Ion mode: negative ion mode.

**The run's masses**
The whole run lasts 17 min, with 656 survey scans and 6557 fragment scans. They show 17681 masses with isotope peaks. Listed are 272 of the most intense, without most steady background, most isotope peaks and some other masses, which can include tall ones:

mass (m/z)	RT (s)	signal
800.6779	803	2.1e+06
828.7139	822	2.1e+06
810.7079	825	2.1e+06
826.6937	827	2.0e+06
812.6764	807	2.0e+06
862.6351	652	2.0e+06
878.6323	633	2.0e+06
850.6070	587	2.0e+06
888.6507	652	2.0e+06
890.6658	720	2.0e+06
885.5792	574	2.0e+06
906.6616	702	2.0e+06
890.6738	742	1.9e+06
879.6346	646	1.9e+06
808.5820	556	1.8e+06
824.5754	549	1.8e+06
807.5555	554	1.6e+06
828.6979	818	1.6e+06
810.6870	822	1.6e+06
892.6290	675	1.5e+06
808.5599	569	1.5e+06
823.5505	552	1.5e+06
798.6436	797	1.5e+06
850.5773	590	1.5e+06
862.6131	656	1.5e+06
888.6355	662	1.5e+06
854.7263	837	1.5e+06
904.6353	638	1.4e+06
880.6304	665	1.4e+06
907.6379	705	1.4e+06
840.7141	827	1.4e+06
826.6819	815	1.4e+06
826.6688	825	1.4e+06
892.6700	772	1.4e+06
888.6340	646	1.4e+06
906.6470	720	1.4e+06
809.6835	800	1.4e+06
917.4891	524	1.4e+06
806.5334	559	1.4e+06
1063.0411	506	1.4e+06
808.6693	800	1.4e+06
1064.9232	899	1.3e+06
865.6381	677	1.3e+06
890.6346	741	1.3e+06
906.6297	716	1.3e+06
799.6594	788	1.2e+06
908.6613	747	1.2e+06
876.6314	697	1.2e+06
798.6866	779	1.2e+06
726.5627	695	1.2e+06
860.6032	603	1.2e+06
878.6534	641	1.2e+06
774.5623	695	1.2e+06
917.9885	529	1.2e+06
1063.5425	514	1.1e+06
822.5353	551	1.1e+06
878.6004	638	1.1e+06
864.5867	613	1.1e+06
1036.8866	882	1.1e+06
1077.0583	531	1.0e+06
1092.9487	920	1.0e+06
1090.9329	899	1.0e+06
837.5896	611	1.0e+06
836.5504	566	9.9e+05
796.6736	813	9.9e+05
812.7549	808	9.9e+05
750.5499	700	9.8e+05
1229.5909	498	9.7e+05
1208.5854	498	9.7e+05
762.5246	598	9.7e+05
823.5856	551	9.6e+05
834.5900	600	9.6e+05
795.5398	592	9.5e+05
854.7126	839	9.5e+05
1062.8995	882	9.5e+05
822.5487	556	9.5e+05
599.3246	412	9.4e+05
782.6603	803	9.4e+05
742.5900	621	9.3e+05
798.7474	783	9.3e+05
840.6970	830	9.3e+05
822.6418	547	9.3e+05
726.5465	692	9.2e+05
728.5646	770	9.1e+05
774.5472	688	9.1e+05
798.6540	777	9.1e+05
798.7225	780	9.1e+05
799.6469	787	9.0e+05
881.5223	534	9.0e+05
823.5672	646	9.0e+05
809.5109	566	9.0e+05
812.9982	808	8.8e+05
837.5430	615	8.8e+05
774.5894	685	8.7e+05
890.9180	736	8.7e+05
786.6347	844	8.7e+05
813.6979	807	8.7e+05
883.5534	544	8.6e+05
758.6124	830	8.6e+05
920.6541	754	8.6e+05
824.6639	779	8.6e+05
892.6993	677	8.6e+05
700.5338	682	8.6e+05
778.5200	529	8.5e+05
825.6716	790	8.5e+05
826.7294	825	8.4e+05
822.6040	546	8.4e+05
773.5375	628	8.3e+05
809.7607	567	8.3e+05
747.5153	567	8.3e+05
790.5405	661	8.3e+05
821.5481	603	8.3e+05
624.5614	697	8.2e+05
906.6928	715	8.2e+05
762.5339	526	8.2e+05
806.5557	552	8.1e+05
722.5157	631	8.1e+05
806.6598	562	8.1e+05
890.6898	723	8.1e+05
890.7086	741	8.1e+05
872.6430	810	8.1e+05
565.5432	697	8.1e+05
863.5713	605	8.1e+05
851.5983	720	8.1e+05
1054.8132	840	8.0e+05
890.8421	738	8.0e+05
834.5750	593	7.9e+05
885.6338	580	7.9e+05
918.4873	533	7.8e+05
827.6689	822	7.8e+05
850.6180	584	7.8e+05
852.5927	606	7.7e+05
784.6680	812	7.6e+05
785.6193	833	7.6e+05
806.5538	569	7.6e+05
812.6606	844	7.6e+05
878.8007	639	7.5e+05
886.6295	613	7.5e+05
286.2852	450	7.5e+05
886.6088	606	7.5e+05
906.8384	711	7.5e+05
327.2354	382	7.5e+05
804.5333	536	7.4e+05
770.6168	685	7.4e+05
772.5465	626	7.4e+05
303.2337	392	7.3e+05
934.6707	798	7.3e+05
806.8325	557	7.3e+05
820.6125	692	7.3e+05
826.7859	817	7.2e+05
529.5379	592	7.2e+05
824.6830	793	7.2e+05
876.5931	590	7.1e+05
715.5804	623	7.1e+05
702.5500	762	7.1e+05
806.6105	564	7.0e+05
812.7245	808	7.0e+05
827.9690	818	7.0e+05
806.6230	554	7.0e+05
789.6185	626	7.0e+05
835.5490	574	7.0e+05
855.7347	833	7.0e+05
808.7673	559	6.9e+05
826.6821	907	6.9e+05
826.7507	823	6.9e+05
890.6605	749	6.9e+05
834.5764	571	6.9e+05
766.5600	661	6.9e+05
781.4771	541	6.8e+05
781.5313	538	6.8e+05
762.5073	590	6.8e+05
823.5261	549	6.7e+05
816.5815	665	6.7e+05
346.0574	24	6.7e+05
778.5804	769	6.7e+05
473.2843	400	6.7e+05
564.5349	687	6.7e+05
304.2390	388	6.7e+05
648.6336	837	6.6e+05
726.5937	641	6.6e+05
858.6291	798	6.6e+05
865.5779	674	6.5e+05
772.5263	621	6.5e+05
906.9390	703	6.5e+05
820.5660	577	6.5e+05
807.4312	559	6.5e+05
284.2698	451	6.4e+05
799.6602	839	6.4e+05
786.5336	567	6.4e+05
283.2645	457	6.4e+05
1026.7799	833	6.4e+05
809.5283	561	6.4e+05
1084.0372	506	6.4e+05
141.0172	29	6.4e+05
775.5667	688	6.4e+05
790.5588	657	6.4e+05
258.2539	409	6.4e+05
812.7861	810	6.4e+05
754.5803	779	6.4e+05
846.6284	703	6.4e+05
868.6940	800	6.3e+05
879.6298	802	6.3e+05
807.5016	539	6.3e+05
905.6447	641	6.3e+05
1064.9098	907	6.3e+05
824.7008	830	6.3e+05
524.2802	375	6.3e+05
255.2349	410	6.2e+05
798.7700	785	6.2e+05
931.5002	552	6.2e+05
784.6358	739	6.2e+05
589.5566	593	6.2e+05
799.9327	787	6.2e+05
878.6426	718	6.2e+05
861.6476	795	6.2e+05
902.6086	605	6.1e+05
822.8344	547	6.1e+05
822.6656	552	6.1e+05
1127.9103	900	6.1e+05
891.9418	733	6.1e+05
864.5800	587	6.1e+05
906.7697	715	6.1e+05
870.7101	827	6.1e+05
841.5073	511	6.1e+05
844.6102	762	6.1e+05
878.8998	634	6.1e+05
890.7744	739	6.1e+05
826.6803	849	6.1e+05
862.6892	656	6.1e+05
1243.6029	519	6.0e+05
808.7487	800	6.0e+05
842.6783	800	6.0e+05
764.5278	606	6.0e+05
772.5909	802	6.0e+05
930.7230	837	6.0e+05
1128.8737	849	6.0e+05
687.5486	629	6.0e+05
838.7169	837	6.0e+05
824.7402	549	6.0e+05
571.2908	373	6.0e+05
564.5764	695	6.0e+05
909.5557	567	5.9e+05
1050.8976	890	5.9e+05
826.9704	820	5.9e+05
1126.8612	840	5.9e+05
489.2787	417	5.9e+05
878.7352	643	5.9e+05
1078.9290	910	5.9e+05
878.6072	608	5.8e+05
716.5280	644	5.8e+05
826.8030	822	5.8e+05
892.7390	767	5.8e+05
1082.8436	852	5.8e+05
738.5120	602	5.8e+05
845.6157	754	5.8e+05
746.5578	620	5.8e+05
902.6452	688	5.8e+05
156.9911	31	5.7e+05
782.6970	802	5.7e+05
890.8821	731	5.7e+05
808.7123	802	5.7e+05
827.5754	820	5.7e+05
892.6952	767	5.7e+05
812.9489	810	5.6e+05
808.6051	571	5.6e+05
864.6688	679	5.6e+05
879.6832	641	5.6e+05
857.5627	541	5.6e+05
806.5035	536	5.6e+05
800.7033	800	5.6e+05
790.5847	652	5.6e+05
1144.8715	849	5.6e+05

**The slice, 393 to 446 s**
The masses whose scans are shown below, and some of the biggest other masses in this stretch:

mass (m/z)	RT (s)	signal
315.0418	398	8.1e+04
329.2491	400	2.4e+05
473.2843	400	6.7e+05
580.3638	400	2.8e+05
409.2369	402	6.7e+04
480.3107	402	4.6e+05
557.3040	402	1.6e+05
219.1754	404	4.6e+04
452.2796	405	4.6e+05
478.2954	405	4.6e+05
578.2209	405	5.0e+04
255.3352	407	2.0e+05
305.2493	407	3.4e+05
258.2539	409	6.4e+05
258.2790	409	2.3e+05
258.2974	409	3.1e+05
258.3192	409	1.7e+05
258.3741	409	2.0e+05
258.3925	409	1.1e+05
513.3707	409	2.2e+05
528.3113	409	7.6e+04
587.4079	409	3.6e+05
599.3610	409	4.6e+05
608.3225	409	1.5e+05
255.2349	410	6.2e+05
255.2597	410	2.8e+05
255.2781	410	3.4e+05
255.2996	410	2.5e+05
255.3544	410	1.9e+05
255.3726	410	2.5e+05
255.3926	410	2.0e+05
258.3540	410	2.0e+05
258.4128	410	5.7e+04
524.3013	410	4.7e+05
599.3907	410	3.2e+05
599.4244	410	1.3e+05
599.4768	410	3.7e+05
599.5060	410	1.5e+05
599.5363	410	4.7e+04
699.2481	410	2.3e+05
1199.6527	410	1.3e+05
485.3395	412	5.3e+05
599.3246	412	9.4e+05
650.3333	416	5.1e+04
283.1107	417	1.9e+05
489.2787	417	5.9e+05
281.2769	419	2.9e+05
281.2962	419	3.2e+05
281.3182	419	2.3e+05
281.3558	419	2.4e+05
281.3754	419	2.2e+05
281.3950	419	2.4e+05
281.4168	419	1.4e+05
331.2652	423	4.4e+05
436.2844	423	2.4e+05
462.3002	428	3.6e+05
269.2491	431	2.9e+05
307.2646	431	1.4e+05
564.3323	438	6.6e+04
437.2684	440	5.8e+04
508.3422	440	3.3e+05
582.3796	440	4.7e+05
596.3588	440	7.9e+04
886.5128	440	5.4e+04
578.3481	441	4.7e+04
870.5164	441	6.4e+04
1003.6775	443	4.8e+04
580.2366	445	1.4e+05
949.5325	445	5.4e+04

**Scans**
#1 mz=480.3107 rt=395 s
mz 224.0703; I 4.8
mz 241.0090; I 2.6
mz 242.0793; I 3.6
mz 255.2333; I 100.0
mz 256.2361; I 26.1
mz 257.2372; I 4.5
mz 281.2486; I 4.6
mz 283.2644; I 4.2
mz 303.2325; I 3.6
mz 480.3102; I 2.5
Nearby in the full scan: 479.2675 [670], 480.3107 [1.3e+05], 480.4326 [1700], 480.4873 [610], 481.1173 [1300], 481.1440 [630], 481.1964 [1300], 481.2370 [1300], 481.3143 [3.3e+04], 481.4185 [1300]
C23H47NO7P-; most likely C23H48NO7P as [M-H]-. No structure assigned. Confidence 0.96.
Peaks: 480.3102 precursor; 283.2644 C18H35O2- loss of C5H12NO5P; 281.2486 C18H33O2- loss of C5H14NO5P; 255.2333 C16H31O2-

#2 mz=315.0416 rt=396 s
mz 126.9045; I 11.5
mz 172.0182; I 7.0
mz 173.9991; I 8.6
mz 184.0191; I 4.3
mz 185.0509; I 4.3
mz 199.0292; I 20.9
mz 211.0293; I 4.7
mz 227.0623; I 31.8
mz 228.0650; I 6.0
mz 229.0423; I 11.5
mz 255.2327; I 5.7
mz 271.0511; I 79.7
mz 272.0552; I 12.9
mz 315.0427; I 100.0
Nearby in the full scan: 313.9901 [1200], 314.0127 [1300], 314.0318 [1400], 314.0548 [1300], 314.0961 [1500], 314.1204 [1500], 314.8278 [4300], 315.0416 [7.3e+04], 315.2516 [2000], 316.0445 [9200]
Mass differences fit CO2 to 271.0511. Formula candidates: C10H11N4O6S-, score 0.46. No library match.

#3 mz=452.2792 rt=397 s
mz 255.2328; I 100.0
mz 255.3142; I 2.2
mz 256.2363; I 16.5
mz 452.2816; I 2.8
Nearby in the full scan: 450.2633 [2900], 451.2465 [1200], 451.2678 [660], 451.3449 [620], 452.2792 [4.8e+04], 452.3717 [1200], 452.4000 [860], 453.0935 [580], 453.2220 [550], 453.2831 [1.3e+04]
lysophosphatidylethanolamine; LPE 16:0; C21H44NO7P; [M-H]-.
Peaks: 452.2816 precursor; 255.2328 C16H31O2- loss of C5H12NO5P

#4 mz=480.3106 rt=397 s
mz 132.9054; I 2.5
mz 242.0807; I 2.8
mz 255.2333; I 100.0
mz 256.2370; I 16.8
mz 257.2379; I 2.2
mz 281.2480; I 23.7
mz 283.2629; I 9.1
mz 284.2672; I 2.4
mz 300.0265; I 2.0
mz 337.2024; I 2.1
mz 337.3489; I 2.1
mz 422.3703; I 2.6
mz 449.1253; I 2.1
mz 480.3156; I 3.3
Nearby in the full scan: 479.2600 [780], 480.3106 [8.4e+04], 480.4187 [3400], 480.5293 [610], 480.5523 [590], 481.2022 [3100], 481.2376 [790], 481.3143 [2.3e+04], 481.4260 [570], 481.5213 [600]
C23H47NO7P-; most likely C23H48NO7P as [M-H]-. No structure assigned. Confidence 0.77.
Chance of each structure for C23H48NO7P [M-H]-: CCCCCCCCCCCCCCCC(=O)OCC(O)COP(=O)(O)OCCN(C)C: 26%; CCCCCCCCCCCCCCCC(=O)OC(COCC)COP(=O)(O)OCCN: 5%; other: 69%
Peaks: 480.3156 precursor; 283.2629 C18H35O2- loss of C5H12NO5P; 281.2480 C18H33O2- loss of C5H14NO5P; 255.2333 C16H31O2-

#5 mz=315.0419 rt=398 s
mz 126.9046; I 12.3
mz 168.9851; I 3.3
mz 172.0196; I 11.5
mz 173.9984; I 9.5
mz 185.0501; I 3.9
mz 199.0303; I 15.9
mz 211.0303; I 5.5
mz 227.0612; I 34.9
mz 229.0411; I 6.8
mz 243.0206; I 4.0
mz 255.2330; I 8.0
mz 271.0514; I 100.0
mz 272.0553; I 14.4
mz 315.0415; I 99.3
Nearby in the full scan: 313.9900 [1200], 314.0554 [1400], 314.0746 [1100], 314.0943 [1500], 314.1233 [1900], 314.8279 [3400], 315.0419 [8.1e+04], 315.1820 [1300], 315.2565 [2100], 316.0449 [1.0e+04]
Mass differences fit CO2 to 271.0514. Formula candidates: C10H11N4O6S-, score 0.34. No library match.

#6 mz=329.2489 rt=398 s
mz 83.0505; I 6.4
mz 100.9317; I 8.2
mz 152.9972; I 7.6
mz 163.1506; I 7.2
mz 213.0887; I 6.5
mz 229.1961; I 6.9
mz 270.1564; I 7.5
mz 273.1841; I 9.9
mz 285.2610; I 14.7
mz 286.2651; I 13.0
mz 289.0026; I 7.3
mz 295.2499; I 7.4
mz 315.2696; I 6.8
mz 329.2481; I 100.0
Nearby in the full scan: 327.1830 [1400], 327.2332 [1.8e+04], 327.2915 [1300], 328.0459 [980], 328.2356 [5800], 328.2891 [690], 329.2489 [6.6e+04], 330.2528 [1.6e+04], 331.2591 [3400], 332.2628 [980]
Best ion formula, uncertain: C22H33O2-. The call may need more than this one scan.

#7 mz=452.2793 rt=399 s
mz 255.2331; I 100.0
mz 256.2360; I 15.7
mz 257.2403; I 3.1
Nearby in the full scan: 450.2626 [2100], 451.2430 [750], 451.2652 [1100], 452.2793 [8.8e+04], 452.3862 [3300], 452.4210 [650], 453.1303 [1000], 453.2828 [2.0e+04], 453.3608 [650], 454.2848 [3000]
Level 3: LPE 16:0 | C21H44NO7P | [M-H]-.
Peaks: 255.2331 C16H31O2- loss of C5H12NO5P

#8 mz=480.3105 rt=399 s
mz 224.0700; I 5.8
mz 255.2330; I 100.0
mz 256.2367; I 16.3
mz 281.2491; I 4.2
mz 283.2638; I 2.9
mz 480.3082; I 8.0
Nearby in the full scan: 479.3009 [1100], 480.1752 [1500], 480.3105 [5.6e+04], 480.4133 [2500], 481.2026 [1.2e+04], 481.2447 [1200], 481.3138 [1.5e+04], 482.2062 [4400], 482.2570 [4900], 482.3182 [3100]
C23H47NO7P-; most likely C23H48NO7P as [M-H]-. No structure assigned. Confidence 0.83. Class: Glycerophospholipids.
Chance of each structure for C23H48NO7P [M-H]-: CCCCCCCCCCCCCCCC(=O)OCC(O)COP(=O)(O)OCCN(C)C: 26%; CCCCCCCCCCCCCCCC(=O)OC(COCC)COP(=O)(O)OCCN: 5%; other: 69%
Peaks: 480.3082 precursor; 281.2491 C18H33O2- loss of C5H14NO5P; 255.2330 C16H31O2-

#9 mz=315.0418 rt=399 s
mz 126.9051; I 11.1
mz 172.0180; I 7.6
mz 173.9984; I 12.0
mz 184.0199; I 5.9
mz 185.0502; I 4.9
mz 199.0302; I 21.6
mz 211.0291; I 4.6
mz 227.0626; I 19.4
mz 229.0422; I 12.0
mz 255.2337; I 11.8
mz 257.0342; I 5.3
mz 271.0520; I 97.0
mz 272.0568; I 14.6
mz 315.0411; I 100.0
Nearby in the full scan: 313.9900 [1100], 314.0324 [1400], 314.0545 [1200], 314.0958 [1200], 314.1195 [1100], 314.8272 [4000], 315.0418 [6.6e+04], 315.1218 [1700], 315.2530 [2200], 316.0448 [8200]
Mass differences fit CO2 to 271.0520. Formula candidates: C10H11N4O6S-, score 0.53. Top candidate: [M-H]- of C10H12N4O6S. Assuming C10H11N4O6S-: peaks explained: 271.0520 C9H11N4O4S-, 257.0342 C8H9N4O4S-, 227.0626 C8H11N4O2S-, 185.0502 C6H9N4OS-, 173.9984 C4H4N3O3S-, 172.0180 C5H6N3O2S-. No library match.

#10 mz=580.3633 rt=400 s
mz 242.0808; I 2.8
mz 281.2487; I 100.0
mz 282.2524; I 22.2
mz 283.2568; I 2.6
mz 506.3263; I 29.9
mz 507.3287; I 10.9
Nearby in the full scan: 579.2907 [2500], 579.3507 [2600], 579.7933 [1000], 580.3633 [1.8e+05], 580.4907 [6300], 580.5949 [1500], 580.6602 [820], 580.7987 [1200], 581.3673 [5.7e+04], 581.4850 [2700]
Tentatively the lipid LPC 18:1 (C26H52NO7P, [M+CH3COO]-). Confidence 0.57.
Peaks: 506.3263 C25H49NO7P- loss of C3H6O2; 281.2487 C18H33O2-

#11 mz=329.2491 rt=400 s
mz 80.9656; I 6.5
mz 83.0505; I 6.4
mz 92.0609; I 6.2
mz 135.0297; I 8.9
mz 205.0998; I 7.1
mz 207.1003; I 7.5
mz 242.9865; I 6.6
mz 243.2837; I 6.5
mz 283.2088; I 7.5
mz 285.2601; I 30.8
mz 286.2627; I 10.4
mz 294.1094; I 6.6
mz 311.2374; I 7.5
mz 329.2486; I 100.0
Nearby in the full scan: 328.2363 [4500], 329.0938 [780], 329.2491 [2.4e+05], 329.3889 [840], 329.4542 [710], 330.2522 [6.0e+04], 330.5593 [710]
Mass differences fit H2O to 311.2374. No confident formula. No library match.

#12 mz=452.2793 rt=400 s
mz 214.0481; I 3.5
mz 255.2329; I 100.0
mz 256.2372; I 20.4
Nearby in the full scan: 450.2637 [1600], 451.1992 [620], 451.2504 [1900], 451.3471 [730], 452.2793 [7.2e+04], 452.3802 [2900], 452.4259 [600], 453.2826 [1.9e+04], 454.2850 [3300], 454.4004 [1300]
Level 3: LPE 16:0 | C21H44NO7P | [M-H]-.
Peaks: 255.2329 C16H31O2- loss of C5H12NO5P

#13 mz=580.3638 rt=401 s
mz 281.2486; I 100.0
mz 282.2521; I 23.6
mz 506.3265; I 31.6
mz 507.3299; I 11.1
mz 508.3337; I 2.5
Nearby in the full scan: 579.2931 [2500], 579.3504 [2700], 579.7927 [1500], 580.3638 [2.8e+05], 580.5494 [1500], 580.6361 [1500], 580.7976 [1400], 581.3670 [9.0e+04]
Lipid LPC 18:1 (C26H52NO7P, [M+CH3COO]-); chains and positions are not fixed. Confidence 0.91.
Peaks: 506.3265 C25H49NO7P- loss of C3H6O2; 281.2486 C18H33O2-

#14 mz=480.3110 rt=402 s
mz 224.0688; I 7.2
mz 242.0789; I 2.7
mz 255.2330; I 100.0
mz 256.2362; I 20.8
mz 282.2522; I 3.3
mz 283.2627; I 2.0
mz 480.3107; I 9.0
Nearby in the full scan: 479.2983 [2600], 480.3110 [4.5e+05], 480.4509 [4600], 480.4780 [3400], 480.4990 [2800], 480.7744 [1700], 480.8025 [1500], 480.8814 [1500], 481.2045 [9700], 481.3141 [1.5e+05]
C23H47NO7P-; most likely C23H48NO7P as [M-H]-. No structure assigned. Confidence 0.99.
Peaks: 480.3107 precursor; 255.2330 C16H31O2-; 224.0688 C7H15NO5P-

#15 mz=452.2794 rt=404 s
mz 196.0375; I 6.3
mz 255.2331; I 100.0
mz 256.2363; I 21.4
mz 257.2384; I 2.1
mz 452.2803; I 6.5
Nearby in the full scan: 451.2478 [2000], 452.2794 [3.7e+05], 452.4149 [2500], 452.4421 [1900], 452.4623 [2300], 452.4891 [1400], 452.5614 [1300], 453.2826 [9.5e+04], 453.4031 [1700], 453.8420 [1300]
Fragments are those of a lysophosphatidylethanolamine. Mass fits LPE 16:0, C21H44NO7P, as [M-H]-. The spectrum gives chain length, not branching or attachment site.
Peaks: 452.2803 precursor; 255.2331 C16H31O2- loss of C5H12NO5P; 196.0375 C5H11NO5P-

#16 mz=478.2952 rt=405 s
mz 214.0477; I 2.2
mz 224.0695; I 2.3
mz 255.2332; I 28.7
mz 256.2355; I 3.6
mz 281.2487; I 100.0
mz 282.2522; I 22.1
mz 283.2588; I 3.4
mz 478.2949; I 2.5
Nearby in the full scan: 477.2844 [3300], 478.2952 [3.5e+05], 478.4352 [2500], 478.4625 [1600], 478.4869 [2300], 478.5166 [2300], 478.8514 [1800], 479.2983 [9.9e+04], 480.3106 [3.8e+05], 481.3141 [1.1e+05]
Fragments are those of a lysophosphatidylethanolamine. Mass fits LPE 18:1, C23H46NO7P, as [M-H]-. Double-bond position and branching are not determined.
Peaks: 478.2949 precursor; 281.2487 C18H33O2- loss of C5H12NO5P; 255.2332 C16H31O2-

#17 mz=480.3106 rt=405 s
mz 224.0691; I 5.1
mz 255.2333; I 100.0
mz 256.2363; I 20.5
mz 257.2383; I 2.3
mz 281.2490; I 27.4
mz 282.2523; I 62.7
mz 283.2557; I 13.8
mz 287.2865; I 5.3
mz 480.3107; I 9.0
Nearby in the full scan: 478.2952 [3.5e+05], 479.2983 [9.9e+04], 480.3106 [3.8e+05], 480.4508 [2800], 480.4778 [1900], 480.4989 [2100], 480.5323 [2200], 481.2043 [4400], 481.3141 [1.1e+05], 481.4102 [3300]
Composition C23H47NO7P-; not identified further. Confidence 0.98.
Peaks: 480.3107 precursor; 281.2490 C18H33O2- loss of C5H14NO5P; 255.2333 C16H31O2-; 224.0691 C7H15NO5P-

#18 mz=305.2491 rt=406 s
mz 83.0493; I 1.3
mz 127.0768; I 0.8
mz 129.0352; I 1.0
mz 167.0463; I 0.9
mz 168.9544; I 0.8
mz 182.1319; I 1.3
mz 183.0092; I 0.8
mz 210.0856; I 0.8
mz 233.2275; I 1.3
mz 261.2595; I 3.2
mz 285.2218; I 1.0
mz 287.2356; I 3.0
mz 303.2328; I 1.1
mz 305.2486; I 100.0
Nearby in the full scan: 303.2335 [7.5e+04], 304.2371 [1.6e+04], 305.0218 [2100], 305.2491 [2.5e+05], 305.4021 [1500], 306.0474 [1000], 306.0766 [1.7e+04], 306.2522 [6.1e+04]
C20H33O2-; most likely C20H34O2 as [M-H]-. No structure assigned. Confidence 0.89.
Peaks: 305.2486 precursor; 287.2356 C20H31O- loss of H2O; 261.2595 C19H33- loss of CO2; 233.2275 C17H29- loss of C3H4O2; 127.0768 C7H11O2- loss of C13H22; 83.0493 C5H7O-

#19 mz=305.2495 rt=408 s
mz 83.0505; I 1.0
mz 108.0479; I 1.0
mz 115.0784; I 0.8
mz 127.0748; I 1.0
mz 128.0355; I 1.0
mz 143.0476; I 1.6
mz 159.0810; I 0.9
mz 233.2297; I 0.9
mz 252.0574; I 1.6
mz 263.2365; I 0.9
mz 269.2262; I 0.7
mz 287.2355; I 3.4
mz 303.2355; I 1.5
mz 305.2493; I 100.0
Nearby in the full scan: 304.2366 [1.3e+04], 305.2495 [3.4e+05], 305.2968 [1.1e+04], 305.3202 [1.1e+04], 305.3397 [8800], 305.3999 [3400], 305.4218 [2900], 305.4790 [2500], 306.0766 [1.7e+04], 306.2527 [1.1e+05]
Best ion formula, uncertain: C20H33O2-.

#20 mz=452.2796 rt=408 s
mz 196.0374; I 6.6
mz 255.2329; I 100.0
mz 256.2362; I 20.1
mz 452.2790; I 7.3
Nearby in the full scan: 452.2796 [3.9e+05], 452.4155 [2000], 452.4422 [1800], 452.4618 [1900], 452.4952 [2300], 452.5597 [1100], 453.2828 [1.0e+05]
Lipid: LPE 16:0 (C21H44NO7P, [M-H]-). The spectrum gives chain length, not branching or attachment site.
Peaks: 452.2790 precursor; 255.2329 C16H31O2- loss of C5H12NO5P; 196.0374 C5H11NO5P-

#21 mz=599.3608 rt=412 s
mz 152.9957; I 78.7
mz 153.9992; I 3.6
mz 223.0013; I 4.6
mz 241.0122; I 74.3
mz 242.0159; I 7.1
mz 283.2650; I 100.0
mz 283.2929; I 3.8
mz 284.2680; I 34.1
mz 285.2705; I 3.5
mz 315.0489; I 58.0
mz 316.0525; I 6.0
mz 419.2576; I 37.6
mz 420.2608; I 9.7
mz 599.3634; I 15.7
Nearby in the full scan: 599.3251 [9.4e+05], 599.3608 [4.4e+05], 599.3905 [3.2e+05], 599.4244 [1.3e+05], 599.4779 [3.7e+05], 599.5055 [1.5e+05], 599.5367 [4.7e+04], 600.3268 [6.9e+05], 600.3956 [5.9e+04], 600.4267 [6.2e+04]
Tentatively the lipid LPI O-19:0 (C28H57O11P, [M-H]-). Confidence 0.77. The spectrum may be mixed.
Peaks: 599.3634 precursor; 419.2576 C21H40O6P- loss of C7H16O5; 283.2650 C18H35O2-; 223.0013 C6H8O7P-; 152.9957 C3H6O5P-

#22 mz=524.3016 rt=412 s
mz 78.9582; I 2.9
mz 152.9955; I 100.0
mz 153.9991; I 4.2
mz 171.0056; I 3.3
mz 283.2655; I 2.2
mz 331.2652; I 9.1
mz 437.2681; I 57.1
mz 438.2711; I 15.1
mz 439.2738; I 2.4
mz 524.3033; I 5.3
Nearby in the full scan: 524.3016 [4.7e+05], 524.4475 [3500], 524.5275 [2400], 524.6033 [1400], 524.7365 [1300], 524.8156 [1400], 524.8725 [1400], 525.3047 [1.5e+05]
Lipid LPS 18:0 (C24H48NO9P, [M-H]-), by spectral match.
Peaks: 524.3033 precursor; 437.2681 C21H42O7P- loss of C3H5NO2; 283.2655 C18H35O2-; 171.0056 C3H8O6P-; 152.9955 C3H6O5P-; 78.9582 O3P-

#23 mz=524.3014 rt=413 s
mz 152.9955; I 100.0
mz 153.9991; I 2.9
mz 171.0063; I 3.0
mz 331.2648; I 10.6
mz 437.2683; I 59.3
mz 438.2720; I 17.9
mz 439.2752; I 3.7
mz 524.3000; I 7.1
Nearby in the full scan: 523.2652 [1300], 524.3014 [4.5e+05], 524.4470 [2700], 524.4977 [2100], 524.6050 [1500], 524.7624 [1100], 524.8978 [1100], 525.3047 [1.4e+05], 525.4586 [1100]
[M-H]- of C24H48NO9P. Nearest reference: LPS 18:0; the fit is partial.
Peaks: 524.3000 precursor; 437.2683 C21H42O7P- loss of C3H5NO2; 171.0063 C3H8O6P-; 152.9955 C3H6O5P-

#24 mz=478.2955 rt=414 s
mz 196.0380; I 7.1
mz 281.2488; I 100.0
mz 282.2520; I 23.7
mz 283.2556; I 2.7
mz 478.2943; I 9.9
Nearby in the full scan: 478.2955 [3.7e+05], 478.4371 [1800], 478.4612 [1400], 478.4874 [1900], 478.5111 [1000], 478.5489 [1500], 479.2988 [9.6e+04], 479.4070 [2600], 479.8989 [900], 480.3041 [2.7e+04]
lysophosphatidylethanolamine; LPE 18:1; C23H46NO7P; [M-H]-. Double-bond position and branching are not determined.
Peaks: 478.2943 precursor; 281.2488 C18H33O2- loss of C5H12NO5P; 196.0380 C5H11NO5P-

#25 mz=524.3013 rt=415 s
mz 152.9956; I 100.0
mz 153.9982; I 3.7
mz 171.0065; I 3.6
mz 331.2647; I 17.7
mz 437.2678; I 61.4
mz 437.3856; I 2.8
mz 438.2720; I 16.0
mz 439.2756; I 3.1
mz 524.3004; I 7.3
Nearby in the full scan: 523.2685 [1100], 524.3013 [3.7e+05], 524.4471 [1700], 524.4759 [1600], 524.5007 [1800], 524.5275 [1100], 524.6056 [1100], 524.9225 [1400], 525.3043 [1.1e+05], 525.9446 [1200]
C24H48NO9P, [M-H]-: LPS 18:0 or an isomer (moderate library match).
Peaks: 524.3004 precursor; 437.2678 C21H42O7P- loss of C3H5NO2; 171.0065 C3H8O6P-; 152.9956 C3H6O5P-

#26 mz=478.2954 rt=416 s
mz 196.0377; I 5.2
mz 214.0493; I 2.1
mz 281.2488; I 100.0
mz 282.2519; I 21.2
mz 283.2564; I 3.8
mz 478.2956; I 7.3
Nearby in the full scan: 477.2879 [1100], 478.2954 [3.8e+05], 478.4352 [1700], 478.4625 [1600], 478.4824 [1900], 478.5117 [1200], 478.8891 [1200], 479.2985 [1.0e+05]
LPE 18:1, C23H46NO7P, [M-H]-; lysophosphatidylethanolamine by its class-specific fragments.
Peaks: 478.2956 precursor; 281.2488 C18H33O2- loss of C5H12NO5P; 196.0377 C5H11NO5P-

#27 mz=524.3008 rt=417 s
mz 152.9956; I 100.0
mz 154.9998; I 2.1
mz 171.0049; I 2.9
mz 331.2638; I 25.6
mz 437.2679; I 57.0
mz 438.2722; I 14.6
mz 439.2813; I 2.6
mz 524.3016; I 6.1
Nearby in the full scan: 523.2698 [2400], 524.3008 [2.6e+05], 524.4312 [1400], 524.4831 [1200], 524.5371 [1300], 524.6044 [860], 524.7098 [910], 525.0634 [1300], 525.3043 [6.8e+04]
Composition C24H47NO9P-; not identified further. Confidence 1.00.
Peaks: 524.3016 precursor; 437.2679 C21H42O7P- loss of C3H5NO2; 331.2638 C22H35O2-; 152.9956 C3H6O5P-

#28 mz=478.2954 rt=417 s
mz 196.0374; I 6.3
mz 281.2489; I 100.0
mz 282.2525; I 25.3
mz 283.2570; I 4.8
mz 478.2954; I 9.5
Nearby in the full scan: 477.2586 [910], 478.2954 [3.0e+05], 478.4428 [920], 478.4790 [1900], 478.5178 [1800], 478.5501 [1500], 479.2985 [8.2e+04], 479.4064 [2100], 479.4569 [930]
LPE 18:1, C23H46NO7P, [M-H]-; lysophosphatidylethanolamine by its class-specific fragments. Double-bond position and branching are not determined.
Peaks: 478.2954 precursor; 281.2489 C18H33O2- loss of C5H12NO5P; 196.0374 C5H11NO5P-

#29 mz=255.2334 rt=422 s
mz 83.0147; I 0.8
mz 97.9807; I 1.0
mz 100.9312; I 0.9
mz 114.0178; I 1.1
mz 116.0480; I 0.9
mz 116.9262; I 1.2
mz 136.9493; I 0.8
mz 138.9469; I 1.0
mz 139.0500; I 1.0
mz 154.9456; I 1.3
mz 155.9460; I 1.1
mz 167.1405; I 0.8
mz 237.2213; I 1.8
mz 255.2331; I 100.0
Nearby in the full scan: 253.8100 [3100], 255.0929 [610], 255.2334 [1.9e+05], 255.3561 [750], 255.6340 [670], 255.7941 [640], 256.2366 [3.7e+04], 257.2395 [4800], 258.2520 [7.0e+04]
Best ion formula, uncertain: C16H31O2-. A better scan would help confirm this.

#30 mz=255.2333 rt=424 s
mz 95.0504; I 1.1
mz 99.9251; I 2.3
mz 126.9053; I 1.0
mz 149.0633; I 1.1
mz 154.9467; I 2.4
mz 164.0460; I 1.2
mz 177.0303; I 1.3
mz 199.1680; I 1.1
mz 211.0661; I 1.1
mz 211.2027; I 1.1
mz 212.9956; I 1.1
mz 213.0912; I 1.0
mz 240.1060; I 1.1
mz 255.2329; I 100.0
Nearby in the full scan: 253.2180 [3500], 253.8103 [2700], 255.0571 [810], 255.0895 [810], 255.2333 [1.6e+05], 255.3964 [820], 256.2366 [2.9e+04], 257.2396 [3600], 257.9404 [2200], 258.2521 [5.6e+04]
Mass differences fit C4H8 to 199.1680. No confident formula. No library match.

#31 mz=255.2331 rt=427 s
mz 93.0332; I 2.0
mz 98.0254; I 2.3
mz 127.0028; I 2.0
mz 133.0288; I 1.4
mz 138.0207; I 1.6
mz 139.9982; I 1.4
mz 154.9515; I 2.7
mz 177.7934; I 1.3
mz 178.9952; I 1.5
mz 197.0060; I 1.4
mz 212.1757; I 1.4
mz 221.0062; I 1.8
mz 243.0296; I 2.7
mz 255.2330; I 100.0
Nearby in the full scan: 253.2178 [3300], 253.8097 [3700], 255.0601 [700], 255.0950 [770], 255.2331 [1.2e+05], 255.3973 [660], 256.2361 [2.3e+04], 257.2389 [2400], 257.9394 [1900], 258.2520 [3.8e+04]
No confident formula. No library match.

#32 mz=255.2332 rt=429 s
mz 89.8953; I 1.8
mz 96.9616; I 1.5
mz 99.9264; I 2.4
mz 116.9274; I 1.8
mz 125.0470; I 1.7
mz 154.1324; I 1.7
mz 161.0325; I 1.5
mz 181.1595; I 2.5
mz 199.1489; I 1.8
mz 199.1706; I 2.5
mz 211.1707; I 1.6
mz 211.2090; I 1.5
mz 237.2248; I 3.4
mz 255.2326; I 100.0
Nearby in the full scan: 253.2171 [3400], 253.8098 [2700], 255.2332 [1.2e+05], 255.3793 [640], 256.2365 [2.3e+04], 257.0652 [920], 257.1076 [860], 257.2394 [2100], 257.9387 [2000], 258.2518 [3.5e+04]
Mass differences fit C4H8 to 199.1706. Formula candidates: C16H31O2-, score 0.74. Top candidate: [M-H]- of C16H32O2. Assuming C16H31O2-: peaks explained: 237.2248 C16H29O-, 211.1707 C13H23O2-, 199.1706 C12H23O2-, 181.1595 C12H21O-. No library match.

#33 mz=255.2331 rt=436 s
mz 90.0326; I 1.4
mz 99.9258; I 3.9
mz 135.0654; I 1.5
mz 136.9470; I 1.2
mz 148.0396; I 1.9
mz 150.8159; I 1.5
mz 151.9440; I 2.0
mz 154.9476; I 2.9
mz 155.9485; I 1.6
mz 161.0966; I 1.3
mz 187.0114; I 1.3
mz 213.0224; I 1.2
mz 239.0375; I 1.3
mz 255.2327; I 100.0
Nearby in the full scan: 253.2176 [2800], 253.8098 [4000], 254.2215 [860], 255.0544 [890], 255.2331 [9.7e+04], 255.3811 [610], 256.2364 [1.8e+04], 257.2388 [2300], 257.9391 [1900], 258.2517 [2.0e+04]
Best ion formula, uncertain: C16H31O2-. The call may need more than this one scan.

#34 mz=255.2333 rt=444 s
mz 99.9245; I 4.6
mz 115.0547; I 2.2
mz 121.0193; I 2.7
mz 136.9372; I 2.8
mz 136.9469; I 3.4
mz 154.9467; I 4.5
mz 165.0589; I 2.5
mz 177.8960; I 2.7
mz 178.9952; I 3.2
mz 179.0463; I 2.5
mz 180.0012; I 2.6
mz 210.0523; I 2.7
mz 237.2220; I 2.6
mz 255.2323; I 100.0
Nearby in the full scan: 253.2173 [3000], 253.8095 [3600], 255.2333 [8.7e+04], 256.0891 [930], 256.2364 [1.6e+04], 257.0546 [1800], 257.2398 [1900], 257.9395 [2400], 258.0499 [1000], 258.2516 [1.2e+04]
Mass differences fit H2O to 237.2220. No confident formula. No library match.

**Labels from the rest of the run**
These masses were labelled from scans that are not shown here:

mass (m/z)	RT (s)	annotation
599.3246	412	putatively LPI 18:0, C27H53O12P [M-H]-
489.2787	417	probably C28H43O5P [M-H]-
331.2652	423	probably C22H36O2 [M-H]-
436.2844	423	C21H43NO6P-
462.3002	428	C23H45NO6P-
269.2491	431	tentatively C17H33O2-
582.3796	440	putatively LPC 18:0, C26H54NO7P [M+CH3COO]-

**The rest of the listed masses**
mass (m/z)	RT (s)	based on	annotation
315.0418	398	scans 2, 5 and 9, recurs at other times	unlabelled (perhaps background, or a peak's tail)
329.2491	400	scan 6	tentatively C22H33O2-
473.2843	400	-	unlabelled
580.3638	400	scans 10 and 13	LPC 18:1, C26H52NO7P [M+CH3COO]-
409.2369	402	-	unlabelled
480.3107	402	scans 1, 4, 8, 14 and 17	probably C23H48NO7P [M-H]-
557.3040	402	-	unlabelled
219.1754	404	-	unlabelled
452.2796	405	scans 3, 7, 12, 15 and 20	LPE 16:0, C21H44NO7P [M-H]-
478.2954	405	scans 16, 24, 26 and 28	LPE 18:1, C23H46NO7P [M-H]-
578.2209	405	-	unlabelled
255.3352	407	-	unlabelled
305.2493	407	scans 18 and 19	probably C20H34O2 [M-H]-
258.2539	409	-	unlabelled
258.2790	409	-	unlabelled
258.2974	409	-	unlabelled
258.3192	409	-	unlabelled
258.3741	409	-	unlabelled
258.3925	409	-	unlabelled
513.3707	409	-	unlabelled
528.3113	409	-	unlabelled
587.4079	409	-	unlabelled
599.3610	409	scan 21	tentatively LPI O-19:0, C28H57O11P [M-H]- (the spectrum may be mixed)
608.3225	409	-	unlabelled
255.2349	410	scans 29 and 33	tentatively C16H31O2-
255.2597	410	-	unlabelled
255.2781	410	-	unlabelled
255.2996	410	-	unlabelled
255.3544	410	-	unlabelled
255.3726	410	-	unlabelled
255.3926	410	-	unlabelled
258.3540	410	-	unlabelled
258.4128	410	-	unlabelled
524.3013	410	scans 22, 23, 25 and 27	putatively LPS 18:0, C24H48NO9P [M-H]-
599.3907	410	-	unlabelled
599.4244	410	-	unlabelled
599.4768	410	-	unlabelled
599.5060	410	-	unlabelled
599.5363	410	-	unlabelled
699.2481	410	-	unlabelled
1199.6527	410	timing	probably [2M-H]- of the molecule that gives 599.3246 (putatively LPI 18:0)
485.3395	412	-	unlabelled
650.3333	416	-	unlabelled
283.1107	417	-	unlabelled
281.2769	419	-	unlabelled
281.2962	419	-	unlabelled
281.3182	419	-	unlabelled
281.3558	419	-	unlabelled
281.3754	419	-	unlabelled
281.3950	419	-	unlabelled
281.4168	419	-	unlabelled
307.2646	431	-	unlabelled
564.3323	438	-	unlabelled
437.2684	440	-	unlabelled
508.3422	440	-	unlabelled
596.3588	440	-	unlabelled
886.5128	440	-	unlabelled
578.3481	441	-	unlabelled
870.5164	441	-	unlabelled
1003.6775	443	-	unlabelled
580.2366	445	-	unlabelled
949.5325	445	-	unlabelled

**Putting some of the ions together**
- At 412 s, 2 masses probably come from one molecule, putatively LPI 18:0 (C27H53O12P): 599.3246 [M-H]- and 1199.6527 [2M-H]-.